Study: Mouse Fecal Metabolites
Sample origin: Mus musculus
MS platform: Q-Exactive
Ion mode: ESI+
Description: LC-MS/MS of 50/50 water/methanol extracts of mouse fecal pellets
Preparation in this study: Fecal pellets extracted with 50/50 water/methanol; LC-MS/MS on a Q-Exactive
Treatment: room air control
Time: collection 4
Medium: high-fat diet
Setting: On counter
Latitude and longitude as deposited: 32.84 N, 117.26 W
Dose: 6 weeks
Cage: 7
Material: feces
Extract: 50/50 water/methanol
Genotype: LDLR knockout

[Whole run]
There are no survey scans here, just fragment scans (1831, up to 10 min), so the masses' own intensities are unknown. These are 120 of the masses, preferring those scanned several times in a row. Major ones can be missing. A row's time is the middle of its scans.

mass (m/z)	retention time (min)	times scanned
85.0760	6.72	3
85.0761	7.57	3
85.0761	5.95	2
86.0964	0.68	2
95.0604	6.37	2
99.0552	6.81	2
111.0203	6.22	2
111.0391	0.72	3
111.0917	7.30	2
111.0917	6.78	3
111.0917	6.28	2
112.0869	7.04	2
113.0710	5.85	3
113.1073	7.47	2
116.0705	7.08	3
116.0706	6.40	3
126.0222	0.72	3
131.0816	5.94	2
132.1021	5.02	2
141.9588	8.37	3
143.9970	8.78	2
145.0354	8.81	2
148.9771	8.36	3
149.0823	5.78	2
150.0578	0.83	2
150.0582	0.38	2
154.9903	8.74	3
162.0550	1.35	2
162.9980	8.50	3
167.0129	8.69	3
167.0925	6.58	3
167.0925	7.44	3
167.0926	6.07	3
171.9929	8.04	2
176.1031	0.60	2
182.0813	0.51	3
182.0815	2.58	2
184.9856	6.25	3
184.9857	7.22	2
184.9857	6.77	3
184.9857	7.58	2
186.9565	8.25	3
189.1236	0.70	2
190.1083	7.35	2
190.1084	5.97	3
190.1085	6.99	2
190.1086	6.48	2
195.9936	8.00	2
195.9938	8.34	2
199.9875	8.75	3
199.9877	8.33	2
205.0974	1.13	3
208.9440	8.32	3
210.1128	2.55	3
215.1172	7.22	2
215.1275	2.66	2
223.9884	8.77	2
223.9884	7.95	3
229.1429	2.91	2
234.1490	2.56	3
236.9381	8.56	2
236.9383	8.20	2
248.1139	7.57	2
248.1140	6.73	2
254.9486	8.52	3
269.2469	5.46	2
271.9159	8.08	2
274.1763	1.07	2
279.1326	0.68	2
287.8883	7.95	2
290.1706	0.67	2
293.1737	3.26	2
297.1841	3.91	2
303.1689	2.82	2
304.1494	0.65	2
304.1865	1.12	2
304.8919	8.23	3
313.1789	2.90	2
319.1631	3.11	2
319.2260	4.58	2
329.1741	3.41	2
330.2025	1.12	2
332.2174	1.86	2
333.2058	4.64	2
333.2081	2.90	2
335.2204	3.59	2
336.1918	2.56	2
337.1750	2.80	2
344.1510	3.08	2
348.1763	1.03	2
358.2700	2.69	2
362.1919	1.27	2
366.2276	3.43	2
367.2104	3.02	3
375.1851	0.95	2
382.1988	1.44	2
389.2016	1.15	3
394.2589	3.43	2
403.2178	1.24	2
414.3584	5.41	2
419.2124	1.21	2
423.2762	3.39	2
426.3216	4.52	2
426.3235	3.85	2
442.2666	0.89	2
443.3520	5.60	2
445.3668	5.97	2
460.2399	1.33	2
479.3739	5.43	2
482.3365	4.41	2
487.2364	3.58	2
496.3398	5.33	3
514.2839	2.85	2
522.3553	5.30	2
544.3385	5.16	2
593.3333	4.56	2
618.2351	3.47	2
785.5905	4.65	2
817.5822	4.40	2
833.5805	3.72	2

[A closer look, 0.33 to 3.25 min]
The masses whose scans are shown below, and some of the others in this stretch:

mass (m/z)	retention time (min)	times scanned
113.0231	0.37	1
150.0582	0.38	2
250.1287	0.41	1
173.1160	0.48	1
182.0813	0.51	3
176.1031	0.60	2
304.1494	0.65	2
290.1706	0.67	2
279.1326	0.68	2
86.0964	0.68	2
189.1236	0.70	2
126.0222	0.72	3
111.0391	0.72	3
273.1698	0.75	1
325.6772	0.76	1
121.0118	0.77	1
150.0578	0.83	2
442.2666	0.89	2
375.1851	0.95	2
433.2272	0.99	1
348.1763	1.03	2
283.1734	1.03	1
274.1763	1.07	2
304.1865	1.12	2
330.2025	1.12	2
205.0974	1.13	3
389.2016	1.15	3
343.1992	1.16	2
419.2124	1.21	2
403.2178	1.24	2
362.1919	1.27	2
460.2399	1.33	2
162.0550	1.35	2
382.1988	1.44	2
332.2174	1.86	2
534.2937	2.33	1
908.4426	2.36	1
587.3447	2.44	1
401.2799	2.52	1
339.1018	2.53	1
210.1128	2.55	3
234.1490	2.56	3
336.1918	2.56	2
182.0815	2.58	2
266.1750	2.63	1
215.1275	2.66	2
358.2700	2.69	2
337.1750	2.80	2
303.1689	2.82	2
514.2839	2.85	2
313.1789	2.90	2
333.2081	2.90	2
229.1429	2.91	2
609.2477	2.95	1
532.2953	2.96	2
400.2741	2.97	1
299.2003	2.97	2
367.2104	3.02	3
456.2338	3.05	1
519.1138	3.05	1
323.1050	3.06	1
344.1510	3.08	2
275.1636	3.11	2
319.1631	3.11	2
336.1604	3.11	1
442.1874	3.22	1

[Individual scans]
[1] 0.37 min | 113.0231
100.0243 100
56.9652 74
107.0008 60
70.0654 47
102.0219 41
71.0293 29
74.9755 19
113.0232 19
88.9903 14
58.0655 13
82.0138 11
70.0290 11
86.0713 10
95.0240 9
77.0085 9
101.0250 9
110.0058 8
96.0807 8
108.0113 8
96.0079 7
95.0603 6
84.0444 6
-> Unknown.

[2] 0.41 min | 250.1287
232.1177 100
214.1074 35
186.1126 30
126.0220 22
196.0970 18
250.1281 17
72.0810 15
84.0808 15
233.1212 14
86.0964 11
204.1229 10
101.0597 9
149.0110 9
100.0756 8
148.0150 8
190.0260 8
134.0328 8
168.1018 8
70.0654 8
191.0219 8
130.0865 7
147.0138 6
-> Assigned product ions: 232.1177 C10H18NO5+, 214.1074 C10H16NO4+, 186.1126 C9H16NO3+. Likely formula C10H19NO6 ([M+H]+, ion C10H20NO6+). (p = 0.89).
Chance of each structure for C10H19NO6 [M+H]+:
CC(C)C(NCC1(O)OCC(O)C1O)C(=O)O (in silico) (12%)
CC(C)C(NCC(=O)C(O)C(O)CO)C(=O)O (8%)
not listed (80%)

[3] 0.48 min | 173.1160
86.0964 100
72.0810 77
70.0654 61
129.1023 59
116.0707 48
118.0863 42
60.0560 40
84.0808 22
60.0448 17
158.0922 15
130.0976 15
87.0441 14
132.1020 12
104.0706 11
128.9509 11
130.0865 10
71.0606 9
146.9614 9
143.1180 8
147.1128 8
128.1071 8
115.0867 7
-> Low-mass fragments fit 118.0863 C5H12NO2+, 116.0707 C5H10NO2+, 115.0867 C5H11N2O+, 104.0706 C4H10NO2+, 87.0441 C4H7O2+.

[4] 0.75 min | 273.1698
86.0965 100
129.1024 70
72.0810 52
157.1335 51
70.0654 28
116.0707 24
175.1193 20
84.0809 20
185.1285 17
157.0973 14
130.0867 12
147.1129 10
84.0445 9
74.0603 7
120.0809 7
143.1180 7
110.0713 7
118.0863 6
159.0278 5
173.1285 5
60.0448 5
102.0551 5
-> Low-mass fragments fit 86.0965 C5H12N+, 84.0809 C5H10N+, 84.0445 C4H6NO+, 72.0810 C4H10N+, 70.0654 C4H8N+.

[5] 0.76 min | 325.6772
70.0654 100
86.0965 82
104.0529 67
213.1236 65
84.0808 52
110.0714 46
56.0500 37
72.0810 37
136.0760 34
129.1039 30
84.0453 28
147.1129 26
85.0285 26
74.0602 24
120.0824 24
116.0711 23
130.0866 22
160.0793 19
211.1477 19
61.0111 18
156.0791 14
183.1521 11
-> Low-mass fragments fit 86.0965 C5H12N+, 84.0808 C5H10N+, 72.0810 C4H10N+, 70.0654 C4H8N+, 56.0500 C3H6N+.

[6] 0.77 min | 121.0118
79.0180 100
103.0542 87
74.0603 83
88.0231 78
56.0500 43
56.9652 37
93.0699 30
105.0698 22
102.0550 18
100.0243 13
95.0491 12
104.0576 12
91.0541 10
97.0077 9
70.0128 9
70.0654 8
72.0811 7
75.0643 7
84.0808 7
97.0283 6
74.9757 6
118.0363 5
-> Unknown.

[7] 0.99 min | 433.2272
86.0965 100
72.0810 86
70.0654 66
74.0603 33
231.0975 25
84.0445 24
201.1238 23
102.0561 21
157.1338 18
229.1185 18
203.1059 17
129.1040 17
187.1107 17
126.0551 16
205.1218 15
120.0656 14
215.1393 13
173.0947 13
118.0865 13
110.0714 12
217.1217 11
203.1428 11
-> Likely formula C18H32N4O8 ([M+H]+, ion C18H33N4O8+). (p = 0.88)

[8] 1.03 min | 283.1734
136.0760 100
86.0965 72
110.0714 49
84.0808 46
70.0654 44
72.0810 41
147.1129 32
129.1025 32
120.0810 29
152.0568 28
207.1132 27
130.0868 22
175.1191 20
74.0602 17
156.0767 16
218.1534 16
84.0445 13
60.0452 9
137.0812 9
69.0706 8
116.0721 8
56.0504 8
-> Low-mass fragments fit 86.0965 C5H12N+, 84.0808 C5H10N+, 74.0602 C3H8NO+, 72.0810 C4H10N+, 70.0654 C4H8N+.

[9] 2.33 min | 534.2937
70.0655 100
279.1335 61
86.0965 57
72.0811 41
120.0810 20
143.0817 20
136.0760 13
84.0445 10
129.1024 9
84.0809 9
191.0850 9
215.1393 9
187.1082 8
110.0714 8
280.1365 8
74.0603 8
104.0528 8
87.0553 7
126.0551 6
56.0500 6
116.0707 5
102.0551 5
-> Ion formula C26H40N5O7+; adduct and structure open. This scan alone may not settle the call. (p = 0.93)

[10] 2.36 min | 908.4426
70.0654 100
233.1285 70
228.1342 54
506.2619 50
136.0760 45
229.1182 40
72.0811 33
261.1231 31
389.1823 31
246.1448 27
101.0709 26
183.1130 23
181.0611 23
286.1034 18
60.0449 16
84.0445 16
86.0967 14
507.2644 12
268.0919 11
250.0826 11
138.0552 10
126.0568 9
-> Tentative composition C40H62N9O15+. (p = 0.57)

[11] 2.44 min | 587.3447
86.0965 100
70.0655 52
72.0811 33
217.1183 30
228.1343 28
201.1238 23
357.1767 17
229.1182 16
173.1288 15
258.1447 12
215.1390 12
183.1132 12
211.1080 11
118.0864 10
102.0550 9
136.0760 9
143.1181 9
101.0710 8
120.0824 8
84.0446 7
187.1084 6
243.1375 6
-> Fragments: 86.0965 C5H12N+, 70.0655 C4H8N+. Tentative composition C26H47N6O9+. (p = 0.61)

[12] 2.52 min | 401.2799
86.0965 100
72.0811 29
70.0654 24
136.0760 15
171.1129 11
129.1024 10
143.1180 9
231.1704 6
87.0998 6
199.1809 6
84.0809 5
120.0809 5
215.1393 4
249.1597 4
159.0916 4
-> Ranked ion formulas (unconfirmed): C24H37N2O3+ 0.40. Low-mass fragments fit 120.0809 C8H10N+, 86.0965 C5H12N+, 84.0809 C5H10N+, 72.0811 C4H10N+, 70.0654 C4H8N+.

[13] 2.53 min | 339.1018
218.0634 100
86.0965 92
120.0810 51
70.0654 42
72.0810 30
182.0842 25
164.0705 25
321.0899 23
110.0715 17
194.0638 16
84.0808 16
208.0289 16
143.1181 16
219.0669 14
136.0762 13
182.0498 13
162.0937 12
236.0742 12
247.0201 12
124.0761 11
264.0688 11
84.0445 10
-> Ranked ion formulas (unconfirmed): C15H19N2O5S+ 0.42. Mass differences fit H2O to 321.0899, C2H5NO2 to 264.0688. Low-mass fragments fit 120.0810 C8H10N+, 86.0965 C5H12N+, 84.0808 C5H10N+, 72.0810 C4H10N+, 70.0654 C4H8N+.

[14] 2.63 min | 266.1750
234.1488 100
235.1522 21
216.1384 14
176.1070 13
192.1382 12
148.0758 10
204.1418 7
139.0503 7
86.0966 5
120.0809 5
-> Likely formula C15H23NO3 ([M+H]+, ion C15H24NO3+). (p = 0.82)

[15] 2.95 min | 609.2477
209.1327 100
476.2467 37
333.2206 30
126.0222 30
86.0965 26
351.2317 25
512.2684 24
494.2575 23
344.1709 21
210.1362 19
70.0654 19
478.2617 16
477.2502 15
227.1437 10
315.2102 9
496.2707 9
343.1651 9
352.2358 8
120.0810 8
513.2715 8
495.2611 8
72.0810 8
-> Likely formula C26H41NO10S2 ([M+NH4]+, ion C26H45N2O10S2+). (p = 0.85) Likely class: Steroids and steroid derivatives. This scan alone may not settle the call.

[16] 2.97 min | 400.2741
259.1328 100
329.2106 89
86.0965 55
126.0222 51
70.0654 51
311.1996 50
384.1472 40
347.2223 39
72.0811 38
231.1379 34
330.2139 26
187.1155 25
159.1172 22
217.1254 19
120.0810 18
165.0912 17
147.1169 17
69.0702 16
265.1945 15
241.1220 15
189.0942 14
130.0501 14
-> Low-mass fragments fit 159.1172 C12H15+, 120.0810 C8H10N+, 86.0965 C5H12N+, 72.0811 C4H10N+, 70.0654 C4H8N+.

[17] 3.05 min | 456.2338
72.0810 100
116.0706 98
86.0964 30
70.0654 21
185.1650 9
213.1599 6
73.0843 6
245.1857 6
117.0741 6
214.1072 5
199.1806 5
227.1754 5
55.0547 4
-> Ranked ion formulas (unconfirmed): C21H34N3O8+ 0.13. Low-mass fragments fit 116.0706 C5H10NO2+, 86.0964 C5H12N+, 72.0810 C4H10N+, 70.0654 C4H8N+.

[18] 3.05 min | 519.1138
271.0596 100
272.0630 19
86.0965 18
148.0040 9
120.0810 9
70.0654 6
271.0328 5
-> Low-mass fragments fit 120.0810 C8H10N+, 86.0965 C5H12N+, 70.0654 C4H8N+.

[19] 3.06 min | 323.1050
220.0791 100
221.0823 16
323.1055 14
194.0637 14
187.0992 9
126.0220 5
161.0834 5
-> Ranked ion formulas (unconfirmed): C15H19N2O4S+ 0.36. Mass differences fit C5H7NO3 to 194.0637.

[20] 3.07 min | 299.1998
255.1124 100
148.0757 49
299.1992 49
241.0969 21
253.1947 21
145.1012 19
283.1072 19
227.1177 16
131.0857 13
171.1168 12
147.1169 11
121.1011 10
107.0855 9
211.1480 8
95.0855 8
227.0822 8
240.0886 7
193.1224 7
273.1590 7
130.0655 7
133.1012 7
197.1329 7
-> Tentative composition C20H27O2+. Much of the strong signal is not assigned to this ion.

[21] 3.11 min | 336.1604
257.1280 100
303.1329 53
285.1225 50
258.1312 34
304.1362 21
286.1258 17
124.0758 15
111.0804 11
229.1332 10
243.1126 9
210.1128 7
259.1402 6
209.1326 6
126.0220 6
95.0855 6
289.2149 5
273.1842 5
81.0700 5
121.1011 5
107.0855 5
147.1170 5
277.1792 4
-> Likely calcium adduct ion: CaC17H28O4+. (p = 0.55)

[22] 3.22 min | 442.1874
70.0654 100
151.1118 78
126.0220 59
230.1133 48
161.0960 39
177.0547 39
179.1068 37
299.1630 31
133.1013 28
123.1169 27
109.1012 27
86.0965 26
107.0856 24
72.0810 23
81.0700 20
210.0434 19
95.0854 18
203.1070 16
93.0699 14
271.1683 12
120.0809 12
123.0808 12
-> Ranked ion formulas (unconfirmed): C21H32NO7S+ 0.15. Low-mass fragments fit 133.1013 C10H13+, 123.1169 C9H15+, 109.1012 C8H13+, 86.0965 C5H12N+, 70.0654 C4H8N+.

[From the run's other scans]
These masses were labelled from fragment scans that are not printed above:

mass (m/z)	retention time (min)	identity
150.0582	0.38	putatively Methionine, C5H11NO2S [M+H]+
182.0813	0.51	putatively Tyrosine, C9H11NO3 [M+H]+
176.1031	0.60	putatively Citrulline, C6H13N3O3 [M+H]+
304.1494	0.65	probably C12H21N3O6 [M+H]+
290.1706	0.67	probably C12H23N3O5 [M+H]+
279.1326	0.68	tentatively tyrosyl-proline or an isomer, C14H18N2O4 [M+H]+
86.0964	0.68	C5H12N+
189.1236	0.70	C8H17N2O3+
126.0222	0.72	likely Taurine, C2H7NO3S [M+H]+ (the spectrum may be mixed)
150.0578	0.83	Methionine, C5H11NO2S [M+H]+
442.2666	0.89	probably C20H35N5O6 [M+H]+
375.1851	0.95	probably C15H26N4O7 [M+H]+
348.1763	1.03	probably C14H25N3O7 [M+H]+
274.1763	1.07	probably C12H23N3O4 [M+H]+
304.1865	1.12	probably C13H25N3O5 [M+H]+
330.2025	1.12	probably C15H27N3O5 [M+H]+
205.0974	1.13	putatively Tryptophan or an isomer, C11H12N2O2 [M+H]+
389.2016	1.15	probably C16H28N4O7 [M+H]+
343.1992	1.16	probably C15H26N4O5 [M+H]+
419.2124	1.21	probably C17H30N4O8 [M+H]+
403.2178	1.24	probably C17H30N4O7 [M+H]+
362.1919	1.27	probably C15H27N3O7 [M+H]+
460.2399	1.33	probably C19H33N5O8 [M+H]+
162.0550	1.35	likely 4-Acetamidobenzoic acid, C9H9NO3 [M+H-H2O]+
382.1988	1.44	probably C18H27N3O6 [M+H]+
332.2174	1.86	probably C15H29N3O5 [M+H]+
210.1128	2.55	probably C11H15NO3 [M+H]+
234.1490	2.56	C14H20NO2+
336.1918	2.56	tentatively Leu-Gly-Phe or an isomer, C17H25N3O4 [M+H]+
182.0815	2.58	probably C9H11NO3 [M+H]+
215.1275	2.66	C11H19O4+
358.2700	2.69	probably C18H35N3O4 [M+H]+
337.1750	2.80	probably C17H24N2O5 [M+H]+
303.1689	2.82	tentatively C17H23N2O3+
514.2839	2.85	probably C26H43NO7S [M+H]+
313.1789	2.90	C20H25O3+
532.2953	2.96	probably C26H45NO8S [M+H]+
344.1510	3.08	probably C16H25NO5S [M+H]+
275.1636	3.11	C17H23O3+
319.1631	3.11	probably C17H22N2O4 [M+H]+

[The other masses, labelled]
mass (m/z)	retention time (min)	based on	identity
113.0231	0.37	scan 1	unlabelled
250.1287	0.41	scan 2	probably C10H19NO6 [M+H]+
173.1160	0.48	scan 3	unlabelled
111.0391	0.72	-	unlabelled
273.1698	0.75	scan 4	unlabelled
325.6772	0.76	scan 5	unlabelled
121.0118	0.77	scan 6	unlabelled
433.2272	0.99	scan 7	probably C18H32N4O8 [M+H]+
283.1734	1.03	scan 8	unlabelled
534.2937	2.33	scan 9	probably C26H40N5O7+
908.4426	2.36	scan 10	tentatively C40H62N9O15+
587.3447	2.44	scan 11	tentatively C26H47N6O9+
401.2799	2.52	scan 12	unlabelled
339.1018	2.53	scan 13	unlabelled
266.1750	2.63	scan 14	probably C15H23NO3 [M+H]+
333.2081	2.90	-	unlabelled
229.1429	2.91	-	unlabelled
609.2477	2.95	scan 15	probably C26H41NO10S2 [M+NH4]+
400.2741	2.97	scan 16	unlabelled
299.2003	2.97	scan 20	tentatively C20H27O2+ (the spectrum may be mixed)
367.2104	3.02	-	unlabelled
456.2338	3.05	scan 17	unlabelled
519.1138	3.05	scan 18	unlabelled
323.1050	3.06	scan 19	unlabelled
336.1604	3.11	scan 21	probably a calcium adduct ion
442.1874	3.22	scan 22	unlabelled